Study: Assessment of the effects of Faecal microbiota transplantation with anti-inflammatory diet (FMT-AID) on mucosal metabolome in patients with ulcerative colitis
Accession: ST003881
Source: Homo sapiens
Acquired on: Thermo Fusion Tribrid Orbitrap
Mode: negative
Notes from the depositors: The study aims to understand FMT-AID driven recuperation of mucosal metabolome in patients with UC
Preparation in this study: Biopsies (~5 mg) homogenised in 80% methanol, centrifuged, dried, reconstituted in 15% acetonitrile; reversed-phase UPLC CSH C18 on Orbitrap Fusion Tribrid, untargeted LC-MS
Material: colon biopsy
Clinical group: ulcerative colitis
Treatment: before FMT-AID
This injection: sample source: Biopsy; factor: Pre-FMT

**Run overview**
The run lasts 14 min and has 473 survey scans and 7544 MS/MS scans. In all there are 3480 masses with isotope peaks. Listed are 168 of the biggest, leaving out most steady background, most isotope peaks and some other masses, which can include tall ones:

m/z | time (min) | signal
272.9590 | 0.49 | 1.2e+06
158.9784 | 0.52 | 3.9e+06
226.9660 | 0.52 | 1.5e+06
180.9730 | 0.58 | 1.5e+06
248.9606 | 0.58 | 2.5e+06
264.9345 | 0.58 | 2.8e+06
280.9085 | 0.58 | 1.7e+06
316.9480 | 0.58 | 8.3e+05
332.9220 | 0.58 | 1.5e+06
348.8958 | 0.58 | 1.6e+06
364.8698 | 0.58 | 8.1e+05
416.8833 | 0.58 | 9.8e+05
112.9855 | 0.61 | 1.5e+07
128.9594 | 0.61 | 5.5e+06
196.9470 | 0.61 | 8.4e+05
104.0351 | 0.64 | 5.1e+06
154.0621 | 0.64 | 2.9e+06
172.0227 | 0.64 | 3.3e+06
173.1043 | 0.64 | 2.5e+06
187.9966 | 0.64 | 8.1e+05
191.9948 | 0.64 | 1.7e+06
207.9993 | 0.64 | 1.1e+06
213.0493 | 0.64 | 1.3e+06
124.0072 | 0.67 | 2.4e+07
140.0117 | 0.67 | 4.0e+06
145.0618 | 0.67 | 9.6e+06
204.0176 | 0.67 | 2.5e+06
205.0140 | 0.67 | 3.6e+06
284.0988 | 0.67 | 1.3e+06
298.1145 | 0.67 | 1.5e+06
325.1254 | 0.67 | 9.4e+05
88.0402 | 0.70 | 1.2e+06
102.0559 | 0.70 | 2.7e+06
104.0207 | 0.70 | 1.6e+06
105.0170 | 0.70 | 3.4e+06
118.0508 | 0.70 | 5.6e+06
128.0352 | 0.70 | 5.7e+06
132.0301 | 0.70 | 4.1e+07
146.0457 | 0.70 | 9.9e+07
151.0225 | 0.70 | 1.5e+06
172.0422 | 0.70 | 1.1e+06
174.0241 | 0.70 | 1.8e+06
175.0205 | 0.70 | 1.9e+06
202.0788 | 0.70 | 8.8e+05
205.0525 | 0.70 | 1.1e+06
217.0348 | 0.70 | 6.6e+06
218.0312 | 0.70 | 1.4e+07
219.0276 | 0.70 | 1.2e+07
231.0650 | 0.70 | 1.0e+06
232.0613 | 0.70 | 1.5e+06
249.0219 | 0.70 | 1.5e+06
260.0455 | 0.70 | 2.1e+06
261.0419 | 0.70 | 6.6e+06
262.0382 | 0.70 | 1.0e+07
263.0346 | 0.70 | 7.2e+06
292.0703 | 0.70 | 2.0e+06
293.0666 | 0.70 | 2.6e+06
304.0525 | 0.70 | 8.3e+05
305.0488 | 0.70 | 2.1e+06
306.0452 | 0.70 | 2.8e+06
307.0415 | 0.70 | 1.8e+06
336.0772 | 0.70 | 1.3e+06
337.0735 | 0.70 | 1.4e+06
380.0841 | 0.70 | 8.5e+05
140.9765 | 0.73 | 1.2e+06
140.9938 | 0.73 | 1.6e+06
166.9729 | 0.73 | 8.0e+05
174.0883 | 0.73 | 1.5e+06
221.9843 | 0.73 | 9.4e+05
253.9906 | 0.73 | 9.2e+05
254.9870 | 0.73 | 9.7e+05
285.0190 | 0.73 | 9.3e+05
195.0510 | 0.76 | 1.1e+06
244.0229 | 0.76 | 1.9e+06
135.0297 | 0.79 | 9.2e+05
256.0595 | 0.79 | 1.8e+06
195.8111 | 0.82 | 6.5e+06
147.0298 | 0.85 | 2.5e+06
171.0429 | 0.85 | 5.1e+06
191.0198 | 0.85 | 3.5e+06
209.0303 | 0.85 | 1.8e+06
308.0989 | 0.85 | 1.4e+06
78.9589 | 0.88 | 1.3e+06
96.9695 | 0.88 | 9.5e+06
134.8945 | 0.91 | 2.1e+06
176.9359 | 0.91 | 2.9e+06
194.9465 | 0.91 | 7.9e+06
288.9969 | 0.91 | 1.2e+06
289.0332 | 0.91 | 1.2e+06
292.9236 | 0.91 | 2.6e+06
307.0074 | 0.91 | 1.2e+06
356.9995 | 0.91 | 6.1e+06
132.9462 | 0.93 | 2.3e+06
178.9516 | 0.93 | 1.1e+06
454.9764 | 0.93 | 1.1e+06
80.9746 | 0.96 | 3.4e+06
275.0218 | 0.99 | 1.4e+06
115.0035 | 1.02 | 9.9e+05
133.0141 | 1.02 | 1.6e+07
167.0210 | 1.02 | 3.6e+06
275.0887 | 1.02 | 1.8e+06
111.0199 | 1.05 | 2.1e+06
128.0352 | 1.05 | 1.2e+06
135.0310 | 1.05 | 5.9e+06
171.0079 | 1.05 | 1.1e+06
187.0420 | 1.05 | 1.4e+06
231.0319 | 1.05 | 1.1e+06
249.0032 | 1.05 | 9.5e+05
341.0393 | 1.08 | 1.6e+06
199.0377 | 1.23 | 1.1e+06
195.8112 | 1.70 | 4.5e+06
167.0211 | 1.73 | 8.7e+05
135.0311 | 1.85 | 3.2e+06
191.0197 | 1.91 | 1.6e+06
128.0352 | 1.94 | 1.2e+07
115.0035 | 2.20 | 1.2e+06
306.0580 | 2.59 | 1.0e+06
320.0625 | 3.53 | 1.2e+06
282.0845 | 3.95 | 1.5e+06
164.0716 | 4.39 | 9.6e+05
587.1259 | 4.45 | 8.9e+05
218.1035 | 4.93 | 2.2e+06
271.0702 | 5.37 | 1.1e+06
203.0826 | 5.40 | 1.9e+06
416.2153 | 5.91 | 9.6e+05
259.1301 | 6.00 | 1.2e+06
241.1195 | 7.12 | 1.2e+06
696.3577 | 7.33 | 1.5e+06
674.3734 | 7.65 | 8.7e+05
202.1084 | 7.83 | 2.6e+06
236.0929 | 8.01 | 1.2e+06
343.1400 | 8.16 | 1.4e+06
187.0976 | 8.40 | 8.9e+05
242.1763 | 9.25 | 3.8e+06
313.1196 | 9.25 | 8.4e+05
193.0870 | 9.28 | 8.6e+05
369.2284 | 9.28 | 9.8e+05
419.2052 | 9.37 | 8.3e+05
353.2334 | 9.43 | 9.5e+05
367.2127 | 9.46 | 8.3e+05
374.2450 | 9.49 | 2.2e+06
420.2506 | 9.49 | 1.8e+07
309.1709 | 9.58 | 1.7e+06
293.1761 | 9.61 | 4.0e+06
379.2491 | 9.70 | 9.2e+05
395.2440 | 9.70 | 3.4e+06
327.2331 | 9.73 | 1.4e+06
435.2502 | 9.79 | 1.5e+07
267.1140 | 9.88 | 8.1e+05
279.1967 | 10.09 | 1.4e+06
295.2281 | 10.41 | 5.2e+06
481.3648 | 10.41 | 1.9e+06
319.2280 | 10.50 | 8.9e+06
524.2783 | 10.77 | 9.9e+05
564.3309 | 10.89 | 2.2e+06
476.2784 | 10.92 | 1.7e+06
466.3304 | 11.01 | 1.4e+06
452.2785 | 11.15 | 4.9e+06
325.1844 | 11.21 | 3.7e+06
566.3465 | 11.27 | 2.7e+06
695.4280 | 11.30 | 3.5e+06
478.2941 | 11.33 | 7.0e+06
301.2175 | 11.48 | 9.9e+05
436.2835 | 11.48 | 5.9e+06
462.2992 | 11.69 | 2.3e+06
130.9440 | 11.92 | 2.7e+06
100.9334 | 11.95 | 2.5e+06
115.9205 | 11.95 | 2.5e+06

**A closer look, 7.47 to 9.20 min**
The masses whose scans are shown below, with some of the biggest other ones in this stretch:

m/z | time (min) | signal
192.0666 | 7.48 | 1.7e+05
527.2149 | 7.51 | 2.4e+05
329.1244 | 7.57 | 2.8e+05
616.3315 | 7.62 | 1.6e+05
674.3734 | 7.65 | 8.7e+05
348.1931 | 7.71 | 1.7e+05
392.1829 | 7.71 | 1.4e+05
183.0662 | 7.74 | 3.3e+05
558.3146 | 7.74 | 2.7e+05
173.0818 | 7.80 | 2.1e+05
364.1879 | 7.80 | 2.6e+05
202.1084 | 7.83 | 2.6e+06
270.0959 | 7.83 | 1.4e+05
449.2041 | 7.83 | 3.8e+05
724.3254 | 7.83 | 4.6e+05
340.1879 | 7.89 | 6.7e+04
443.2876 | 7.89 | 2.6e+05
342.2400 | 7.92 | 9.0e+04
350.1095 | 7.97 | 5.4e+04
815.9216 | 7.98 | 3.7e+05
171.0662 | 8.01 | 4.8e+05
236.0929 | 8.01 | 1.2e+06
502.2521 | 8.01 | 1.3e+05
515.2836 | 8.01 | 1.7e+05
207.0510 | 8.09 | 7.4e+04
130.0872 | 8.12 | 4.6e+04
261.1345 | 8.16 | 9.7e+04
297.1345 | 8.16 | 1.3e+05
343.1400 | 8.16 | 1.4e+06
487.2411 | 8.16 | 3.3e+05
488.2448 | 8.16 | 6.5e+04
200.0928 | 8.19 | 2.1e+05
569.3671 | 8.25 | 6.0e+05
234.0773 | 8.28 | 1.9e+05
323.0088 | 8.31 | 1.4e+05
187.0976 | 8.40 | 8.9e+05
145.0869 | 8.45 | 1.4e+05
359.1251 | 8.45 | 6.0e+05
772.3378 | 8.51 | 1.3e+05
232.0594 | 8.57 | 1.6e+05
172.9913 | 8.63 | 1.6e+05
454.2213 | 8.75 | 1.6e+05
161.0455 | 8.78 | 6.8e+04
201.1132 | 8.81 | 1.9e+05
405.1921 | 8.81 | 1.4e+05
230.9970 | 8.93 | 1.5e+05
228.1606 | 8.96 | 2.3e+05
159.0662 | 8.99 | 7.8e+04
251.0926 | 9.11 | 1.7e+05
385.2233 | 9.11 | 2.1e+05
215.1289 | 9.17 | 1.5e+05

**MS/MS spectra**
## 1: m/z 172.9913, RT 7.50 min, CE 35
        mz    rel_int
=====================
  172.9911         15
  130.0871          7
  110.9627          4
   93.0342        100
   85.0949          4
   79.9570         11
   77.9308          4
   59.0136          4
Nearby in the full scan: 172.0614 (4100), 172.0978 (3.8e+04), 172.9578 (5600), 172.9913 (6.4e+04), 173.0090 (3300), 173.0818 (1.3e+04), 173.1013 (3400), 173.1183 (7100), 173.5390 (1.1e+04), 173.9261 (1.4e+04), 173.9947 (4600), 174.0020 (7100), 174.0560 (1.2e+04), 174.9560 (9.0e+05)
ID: Likely formula C6H6O4S ([M-H]-, ion C6H5O4S-). Confidence 0.98. Likely class: Organic sulfuric acids and derivatives.
Peak assignments: 172.9911 C6H5O4S- (precursor) | 93.0342 C6H5O- loss of SO3 | 59.0136 C2H3O2-
Possible structures for C6H6O4S [M-H]- (probability): Phenylsulfate, O=S(=O)(O)Oc1ccccc1: 0.49 | O-phenolsulfonic acid, O=S(=O)(O)c1ccccc1O: 0.05 | something else: 0.46

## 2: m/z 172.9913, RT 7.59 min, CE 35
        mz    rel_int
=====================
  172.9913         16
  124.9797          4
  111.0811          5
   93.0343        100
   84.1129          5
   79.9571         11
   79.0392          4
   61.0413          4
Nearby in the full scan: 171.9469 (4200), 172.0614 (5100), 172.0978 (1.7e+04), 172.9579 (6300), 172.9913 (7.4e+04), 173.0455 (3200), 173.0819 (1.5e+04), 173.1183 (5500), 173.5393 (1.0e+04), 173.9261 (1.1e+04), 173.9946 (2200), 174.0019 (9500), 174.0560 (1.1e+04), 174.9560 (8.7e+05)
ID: C6H6O4S, seen as [M-H]-; assigned to Phenylsulfate, O=S(=O)(O)Oc1ccccc1. Confidence 0.92. Likely class: Organic sulfuric acids and derivatives.
Peak assignments: 172.9913 C6H5O4S- (precursor) | 93.0343 C6H5O- (piece *Oc1ccccc1)
Possible structures for C6H6O4S [M-H]- (probability): Phenylsulfate, O=S(=O)(O)Oc1ccccc1: 0.92 | something else: 0.08

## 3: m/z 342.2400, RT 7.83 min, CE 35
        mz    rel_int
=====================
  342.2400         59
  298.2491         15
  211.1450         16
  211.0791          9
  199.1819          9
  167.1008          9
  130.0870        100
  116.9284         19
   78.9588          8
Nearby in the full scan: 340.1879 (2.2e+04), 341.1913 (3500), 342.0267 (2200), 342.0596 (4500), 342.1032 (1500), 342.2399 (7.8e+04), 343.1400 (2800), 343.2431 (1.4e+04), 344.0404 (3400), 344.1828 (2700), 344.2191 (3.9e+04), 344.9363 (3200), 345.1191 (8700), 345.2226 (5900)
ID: Likely formula C17H33N3O4 ([M-H]-, ion C17H32N3O4-). Confidence 0.92. Likely class: Polypeptides.
Peak assignments: 342.2400 C17H32N3O4- (precursor) | 298.2491 C16H32N3O2- loss of CO2 | 211.1450 C11H19N2O2- | 199.1819 C11H23N2O- | 130.0870 C6H12NO2-

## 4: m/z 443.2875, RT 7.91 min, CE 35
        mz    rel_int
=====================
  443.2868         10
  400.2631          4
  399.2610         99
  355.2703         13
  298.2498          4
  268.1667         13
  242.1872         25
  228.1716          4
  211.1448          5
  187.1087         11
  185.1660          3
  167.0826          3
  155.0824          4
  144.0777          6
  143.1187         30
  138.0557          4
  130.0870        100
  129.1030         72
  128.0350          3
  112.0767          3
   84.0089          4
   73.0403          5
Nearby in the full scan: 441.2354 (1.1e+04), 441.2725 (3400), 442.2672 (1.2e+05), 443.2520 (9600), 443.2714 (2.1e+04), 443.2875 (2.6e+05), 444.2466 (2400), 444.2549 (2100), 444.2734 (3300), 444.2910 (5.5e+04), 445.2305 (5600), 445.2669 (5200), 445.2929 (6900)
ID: Likely formula C21H40N4O6 ([M-H]-, ion C21H39N4O6-). Confidence 0.98.
Peak assignments: 443.2868 C21H39N4O6- (precursor) | 399.2610 C19H35N4O5- loss of C2H4O | 355.2703 C18H35N4O3- loss of C3H4O3 | 268.1667 C13H22N3O3- | 242.1872 C12H24N3O2- | 211.1448 C11H19N2O2- | 187.1087 C8H15N2O3- | 155.0824 C7H11N2O2- | 144.0777 C5H10N3O2- | 143.1187 C7H15N2O- | 138.0557 C7H8NO2- | 130.0870 C6H12NO2- | 129.1030 C6H13N2O- | 73.0403 C2H5N2O-

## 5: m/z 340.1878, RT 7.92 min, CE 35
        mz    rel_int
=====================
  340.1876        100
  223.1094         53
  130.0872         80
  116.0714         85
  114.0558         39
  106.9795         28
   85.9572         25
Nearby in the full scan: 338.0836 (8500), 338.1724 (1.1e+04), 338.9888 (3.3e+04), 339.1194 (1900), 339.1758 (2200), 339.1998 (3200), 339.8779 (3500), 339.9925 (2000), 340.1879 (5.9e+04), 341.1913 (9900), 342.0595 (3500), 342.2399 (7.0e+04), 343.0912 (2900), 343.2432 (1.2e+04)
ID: The ion is C16H26N3O5-. Confidence 0.99.
Peak assignments: 340.1876 C16H26N3O5- (precursor) | 130.0872 C6H12NO2- | 116.0714 C5H10NO2- | 114.0558 C5H8NO2-

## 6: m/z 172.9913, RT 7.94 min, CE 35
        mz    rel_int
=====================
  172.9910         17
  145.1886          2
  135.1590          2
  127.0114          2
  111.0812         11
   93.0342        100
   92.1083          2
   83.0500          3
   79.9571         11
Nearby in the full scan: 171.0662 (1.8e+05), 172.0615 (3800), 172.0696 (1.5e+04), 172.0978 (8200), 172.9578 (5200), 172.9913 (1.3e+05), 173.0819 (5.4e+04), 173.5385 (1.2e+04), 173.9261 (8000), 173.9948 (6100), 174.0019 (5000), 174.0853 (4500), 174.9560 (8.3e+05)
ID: C6H6O4S, seen as [M-H]-; assigned to Phenylsulfate, O=S(=O)(O)Oc1ccccc1. Confidence 0.92. Likely class: Organic sulfuric acids and derivatives.
Peak assignments: 172.9910 C6H5O4S- (precursor) | 93.0342 C6H5O- (piece *Oc1ccccc1)
Possible structures for C6H6O4S [M-H]- (probability): Phenylsulfate, O=S(=O)(O)Oc1ccccc1: 0.92 | something else: 0.08

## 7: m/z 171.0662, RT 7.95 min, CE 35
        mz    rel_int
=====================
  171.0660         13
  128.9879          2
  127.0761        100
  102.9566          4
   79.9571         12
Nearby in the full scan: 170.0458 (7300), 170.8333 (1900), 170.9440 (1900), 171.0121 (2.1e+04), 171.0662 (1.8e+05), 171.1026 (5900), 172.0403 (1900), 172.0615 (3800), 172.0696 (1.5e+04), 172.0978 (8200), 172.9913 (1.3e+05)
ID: Likely formula C8H12O4 ([M-H]-, ion C8H11O4-). Confidence 0.99.
Peak assignments: 171.0660 C8H11O4- (precursor) | 127.0761 C7H11O2- loss of CO2

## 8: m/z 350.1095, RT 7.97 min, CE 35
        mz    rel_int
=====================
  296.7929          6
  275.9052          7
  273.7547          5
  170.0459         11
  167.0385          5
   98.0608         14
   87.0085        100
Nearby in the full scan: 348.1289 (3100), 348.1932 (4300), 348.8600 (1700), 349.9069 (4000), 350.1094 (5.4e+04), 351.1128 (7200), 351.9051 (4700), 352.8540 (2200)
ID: Likely formula C13H21NO10 ([M-H]-, ion C13H20NO10-). Confidence 0.94. Likely class: Organooxygen compounds.
Peak assignments: 170.0459 C7H8NO4- | 98.0608 C5H8NO- | 87.0085 C3H3O3-
Possible structures for C13H21NO10 [M-H]- (probability): N-Acetyl-9-O-acetylneuraminic acid, CC(=O)NC1C(O)CC(O)(C(=O)O)OC1C(O)C(O)COC(C)=O: 0.49 | 7-O-Acetyl-N-acetylneuraminic acid, CC(=O)NC1C(O)CC(O)(C(=O)O)OC1C(OC(C)=O)C(O)CO: 0.11 | CC(=O)NC1C(OC(C)=O)CC(O)(C(=O)O)OC1C(O)C(O)CO: 0.06 | CC(=O)NC1C(O)CC(O)(C(=O)O)OC1C(O)C(CO)OC(C)=O: 0.04 | something else: 0.30

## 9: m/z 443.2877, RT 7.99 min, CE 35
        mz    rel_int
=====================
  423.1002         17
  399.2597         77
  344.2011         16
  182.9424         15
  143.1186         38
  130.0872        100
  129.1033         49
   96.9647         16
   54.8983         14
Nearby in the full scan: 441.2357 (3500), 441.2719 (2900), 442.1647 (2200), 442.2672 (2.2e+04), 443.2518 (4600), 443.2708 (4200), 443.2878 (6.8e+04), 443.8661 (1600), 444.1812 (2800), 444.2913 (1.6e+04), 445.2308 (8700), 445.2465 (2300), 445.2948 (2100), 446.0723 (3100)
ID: Likely formula C21H40N4O6 ([M-H]-, ion C21H39N4O6-). Confidence 0.97.
Peak assignments: 399.2597 C19H35N4O5- loss of C2H4O | 143.1186 C7H15N2O- | 130.0872 C6H12NO2- | 129.1033 C6H13N2O-

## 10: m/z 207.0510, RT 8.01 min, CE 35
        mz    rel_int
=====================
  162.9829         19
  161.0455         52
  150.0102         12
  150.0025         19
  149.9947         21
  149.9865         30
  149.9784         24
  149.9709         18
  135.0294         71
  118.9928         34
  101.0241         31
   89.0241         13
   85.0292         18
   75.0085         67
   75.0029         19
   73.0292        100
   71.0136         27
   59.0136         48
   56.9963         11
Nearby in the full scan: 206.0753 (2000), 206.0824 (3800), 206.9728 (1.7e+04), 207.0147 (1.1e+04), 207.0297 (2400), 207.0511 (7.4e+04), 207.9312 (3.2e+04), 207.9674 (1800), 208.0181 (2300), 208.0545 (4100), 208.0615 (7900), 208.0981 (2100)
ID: The ion is C7H11O7-. Confidence 0.99.
Peak assignments: 161.0455 C6H9O5- loss of CH2O2 | 135.0294 C4H7O5- loss of C3H4O2 | 101.0241 C4H5O3- | 89.0241 C3H5O3- | 85.0292 C4H5O2- | 75.0085 C2H3O3- | 73.0292 C3H5O2- | 71.0136 C3H3O2- | 59.0136 C2H3O2-

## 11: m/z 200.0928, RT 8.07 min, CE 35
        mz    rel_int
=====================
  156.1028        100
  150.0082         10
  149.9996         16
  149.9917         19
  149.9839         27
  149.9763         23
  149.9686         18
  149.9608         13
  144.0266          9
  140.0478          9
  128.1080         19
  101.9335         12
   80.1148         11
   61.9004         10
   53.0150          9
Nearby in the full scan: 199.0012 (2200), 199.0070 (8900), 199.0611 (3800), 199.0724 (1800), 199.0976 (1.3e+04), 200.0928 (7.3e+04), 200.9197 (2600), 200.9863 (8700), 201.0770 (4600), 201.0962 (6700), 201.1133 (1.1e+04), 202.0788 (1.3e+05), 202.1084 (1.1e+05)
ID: Best ion formula, uncertain: C9H14NO4-. This scan alone may not settle the call. Some main peaks are unassigned, so the spectrum may be mixed.

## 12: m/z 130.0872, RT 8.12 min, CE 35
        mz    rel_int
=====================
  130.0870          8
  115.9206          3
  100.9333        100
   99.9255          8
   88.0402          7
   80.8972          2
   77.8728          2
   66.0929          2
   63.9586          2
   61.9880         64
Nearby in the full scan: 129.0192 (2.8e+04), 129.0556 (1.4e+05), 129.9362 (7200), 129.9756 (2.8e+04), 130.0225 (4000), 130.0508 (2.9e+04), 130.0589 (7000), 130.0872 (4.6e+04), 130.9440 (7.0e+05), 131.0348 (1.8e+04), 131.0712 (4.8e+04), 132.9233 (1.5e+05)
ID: Best ion formula, uncertain: C6H12NO2-. May be an in-source fragment. Some main peaks are unassigned, so the spectrum may be mixed. The spectrum may be mixed.

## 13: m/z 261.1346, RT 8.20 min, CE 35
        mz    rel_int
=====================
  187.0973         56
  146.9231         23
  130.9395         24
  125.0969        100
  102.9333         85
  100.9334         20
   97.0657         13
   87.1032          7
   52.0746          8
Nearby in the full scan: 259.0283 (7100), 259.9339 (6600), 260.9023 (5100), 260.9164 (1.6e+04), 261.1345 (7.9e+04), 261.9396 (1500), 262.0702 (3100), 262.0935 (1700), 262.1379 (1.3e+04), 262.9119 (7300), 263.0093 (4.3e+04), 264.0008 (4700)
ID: The ion is C12H21O6-. Confidence 1.00. Likely class: Hydroxy acids and derivatives.
Peak assignments: 187.0973 C9H15O4- loss of C3H6O2 | 125.0969 C8H13O- | 97.0657 C6H9O-

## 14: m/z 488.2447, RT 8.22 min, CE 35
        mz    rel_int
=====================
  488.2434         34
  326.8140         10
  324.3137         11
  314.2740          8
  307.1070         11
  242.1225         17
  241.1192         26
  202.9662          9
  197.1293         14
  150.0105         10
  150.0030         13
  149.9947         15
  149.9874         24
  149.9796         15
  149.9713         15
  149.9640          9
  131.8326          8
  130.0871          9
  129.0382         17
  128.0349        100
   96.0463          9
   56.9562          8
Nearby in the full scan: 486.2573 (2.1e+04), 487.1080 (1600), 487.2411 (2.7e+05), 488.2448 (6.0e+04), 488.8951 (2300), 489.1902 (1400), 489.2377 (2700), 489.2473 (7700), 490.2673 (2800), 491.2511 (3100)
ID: Likely formula C21H36N4O9 ([M-H]-, ion C21H35N4O9-). The selected precursor is its M+1 isotope peak. Confidence 0.89.

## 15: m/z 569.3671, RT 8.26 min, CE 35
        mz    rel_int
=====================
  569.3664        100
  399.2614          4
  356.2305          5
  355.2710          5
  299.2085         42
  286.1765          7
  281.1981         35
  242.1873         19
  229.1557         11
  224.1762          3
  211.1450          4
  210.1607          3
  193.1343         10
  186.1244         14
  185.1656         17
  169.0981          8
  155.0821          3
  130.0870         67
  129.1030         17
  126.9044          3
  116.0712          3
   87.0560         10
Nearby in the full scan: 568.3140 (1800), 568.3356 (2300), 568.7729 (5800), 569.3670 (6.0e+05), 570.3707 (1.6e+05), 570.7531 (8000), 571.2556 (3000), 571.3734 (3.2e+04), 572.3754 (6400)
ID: Likely formula C27H50N6O7 ([M-H]-, ion C27H49N6O7-). Confidence 0.99.
Peak assignments: 569.3664 C27H49N6O7- (precursor) | 399.2614 C19H35N4O5- | 356.2305 C16H30N5O4- | 355.2710 C18H35N4O3- | 299.2085 C14H27N4O3- | 286.1765 C13H24N3O4- | 281.1981 C14H25N4O2- | 242.1873 C12H24N3O2- | 229.1557 C11H21N2O3- | 224.1762 C12H22N3O- | 211.1450 C11H19N2O2- | 210.1607 C11H20N3O- | 193.1343 C11H17N2O- | 186.1244 C8H16N3O2- | 185.1656 C10H21N2O- | 169.0981 C8H13N2O2- | 155.0821 C7H11N2O2- | 130.0870 C6H12NO2- | 129.1030 C6H13N2O- | 116.0712 C5H10NO2- | 87.0560 C3H7N2O-

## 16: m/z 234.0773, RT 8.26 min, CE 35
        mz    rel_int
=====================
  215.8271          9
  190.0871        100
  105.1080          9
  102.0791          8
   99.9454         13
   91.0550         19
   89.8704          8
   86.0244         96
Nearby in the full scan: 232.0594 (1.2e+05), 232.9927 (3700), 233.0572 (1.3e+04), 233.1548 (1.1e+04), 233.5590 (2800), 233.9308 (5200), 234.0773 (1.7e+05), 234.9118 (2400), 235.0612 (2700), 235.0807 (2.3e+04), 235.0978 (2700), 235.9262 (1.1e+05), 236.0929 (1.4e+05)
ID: Likely formula C12H13NO4 ([M-H]-, ion C12H12NO4-). Confidence 0.96. Likely class: Carboxylic acids and derivatives.
Peak assignments: 190.0871 C11H12NO2- loss of CO2 | 91.0550 C7H7- | 86.0244 C3H4NO2-
Possible structures for C12H13NO4 [M-H]- (probability): 2-(2-oxopropanoylamino)-3-phenylpropanoic acid, CC(=O)C(=O)NC(Cc1ccccc1)C(=O)O: 0.29 | 2-[[(2S)-oxirane-2-carbonyl]amino]-3-phenylpropanoic acid, O=C(O)C(Cc1ccccc1)NC(=O)C1CO1: 0.05 | 2-(2-carboxyethylideneamino)-3-phenylpropanoic acid, O=C(O)CC=NC(Cc1ccccc1)C(=O)O: 0.04 | something else: 0.62

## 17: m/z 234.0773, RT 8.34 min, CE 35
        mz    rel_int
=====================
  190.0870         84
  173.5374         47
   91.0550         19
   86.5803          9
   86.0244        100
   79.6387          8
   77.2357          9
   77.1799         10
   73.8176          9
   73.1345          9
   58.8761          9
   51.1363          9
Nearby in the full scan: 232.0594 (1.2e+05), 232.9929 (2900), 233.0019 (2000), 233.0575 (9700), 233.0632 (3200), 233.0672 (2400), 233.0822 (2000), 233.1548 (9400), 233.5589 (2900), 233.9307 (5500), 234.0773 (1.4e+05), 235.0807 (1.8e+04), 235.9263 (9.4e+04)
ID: Likely formula C12H13NO4 ([M-H]-, ion C12H12NO4-). Confidence 0.98. Likely class: Carboxylic acids and derivatives.
Peak assignments: 190.0870 C11H12NO2- loss of CO2 | 91.0550 C7H7- | 86.0244 C3H4NO2-
Possible structures for C12H13NO4 [M-H]- (probability): 2-(2-oxopropanoylamino)-3-phenylpropanoic acid, CC(=O)C(=O)NC(Cc1ccccc1)C(=O)O: 0.29 | 2-[[(2S)-oxirane-2-carbonyl]amino]-3-phenylpropanoic acid, O=C(O)C(Cc1ccccc1)NC(=O)C1CO1: 0.05 | 2-(2-carboxyethylideneamino)-3-phenylpropanoic acid, O=C(O)CC=NC(Cc1ccccc1)C(=O)O: 0.04 | something else: 0.62

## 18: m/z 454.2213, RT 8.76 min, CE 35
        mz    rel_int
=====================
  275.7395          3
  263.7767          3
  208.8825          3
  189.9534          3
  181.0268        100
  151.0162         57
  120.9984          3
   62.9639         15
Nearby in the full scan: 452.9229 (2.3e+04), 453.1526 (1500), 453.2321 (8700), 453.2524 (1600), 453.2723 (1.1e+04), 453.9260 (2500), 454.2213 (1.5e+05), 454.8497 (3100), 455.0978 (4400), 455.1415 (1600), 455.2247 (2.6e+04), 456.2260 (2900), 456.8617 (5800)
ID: Ion C19H37NO9P-; neutral C19H38NO9P, RDBE 2; structure open.
Peak assignments: 181.0268 C5H10O5P- | 151.0162 C4H8O4P-

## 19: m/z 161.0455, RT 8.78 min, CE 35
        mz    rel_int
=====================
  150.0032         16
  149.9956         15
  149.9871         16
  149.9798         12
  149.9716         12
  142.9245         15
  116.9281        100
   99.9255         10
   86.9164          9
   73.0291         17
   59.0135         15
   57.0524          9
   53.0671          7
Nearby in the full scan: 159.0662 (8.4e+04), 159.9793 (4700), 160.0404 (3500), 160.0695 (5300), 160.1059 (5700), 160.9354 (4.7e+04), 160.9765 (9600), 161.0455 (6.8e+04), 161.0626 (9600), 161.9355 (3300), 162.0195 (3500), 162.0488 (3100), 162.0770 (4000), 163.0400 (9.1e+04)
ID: Reads as inorganic or metal-containing ion. Confidence 0.80. The spectrum may be mixed.

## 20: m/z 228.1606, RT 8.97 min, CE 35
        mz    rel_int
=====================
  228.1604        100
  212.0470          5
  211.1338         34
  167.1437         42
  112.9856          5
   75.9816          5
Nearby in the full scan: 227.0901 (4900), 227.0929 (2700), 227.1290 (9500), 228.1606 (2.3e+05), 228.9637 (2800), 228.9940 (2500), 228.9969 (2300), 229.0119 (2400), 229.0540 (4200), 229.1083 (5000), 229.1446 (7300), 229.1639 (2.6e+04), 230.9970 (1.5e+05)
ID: The ion is C12H22NO3-. Confidence 0.98.
Peak assignments: 228.1604 C12H22NO3- (precursor) | 211.1338 C12H19O3- loss of NH3 | 167.1437 C11H19O- loss of CH3NO2

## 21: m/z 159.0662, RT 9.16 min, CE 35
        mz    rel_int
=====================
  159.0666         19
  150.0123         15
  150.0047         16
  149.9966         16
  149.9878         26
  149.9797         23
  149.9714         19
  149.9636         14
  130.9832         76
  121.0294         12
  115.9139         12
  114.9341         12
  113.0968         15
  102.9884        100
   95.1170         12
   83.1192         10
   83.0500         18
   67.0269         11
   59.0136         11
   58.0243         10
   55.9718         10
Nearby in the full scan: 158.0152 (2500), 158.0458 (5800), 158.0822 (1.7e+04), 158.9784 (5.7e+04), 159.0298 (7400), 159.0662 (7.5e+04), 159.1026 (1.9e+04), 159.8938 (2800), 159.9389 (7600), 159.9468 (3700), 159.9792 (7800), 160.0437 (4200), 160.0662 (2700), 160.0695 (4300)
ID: Best ion formula, uncertain: C7H11O4-. This scan alone may not settle the call. Some main peaks are unassigned, so the spectrum may be mixed. The spectrum may be mixed.

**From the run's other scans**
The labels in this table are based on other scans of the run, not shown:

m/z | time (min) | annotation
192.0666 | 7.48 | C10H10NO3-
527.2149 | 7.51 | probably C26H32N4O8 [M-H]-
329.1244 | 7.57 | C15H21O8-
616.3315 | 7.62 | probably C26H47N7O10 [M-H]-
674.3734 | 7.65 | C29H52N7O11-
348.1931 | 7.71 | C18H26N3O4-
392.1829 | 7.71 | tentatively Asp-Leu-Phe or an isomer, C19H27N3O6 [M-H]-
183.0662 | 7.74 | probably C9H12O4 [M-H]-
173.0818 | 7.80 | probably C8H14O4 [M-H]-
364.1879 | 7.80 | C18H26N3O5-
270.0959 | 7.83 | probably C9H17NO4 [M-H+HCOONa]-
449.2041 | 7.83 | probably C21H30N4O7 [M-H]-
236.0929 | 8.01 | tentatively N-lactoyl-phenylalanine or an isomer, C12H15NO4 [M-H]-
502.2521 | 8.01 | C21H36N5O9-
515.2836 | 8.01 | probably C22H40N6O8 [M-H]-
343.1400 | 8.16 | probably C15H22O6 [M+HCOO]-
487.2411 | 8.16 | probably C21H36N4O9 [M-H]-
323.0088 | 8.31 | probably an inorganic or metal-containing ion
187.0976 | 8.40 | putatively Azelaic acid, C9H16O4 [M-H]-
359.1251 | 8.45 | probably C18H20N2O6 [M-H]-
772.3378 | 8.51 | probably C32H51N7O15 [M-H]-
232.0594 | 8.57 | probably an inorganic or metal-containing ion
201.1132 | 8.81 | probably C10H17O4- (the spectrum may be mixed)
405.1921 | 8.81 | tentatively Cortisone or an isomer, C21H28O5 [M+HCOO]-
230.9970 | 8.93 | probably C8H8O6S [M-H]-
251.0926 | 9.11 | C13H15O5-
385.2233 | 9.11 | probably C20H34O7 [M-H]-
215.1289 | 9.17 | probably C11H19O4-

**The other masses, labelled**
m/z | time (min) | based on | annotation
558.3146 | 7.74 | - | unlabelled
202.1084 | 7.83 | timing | probably [M-H]- of the molecule that gives 270.0959 (C9H17NO4)
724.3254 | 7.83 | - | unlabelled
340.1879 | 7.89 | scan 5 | C16H26N3O5-
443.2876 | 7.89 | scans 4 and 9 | probably C21H40N4O6 [M-H]-
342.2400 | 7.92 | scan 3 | probably C17H33N3O4 [M-H]-
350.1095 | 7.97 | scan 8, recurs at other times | probably C13H21NO10 [M-H]- (perhaps background, or a peak's tail)
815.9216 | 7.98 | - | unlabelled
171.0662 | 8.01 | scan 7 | probably C8H12O4 [M-H]-
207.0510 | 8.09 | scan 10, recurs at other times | C7H11O7- (perhaps background, or a peak's tail)
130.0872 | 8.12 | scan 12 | tentatively C6H12NO2- (the spectrum may be mixed)
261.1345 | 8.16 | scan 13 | C12H21O6-
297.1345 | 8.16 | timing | probably [M-H]- of the molecule that gives 343.1400 (C15H22O6)
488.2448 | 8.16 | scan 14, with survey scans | probably an isotope peak of 487.2411
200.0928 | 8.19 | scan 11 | tentatively C9H14NO4- (the spectrum may be mixed)
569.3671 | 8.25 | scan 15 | probably C27H50N6O7 [M-H]-
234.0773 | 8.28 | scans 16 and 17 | probably C12H13NO4 [M-H]-
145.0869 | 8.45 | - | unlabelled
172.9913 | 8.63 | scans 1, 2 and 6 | Phenylsulfate, C6H6O4S [M-H]-
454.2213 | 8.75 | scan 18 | C19H37NO9P-
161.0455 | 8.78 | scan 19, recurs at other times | probably an inorganic or metal-containing ion (perhaps background, or a peak's tail)
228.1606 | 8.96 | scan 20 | C12H22NO3-
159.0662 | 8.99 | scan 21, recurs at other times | tentatively C7H11O4- (the spectrum may be mixed) (perhaps background, or a peak's tail)

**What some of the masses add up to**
- At 7.83 min, 2 masses probably come from one molecule, C9H17NO4: 270.0959 [M-H+HCOONa]- and 202.1084 [M-H]-.
- At 8.16 min, 2 masses probably come from one molecule, C15H22O6: 343.1400 [M+HCOO]- and 297.1345 [M-H]-.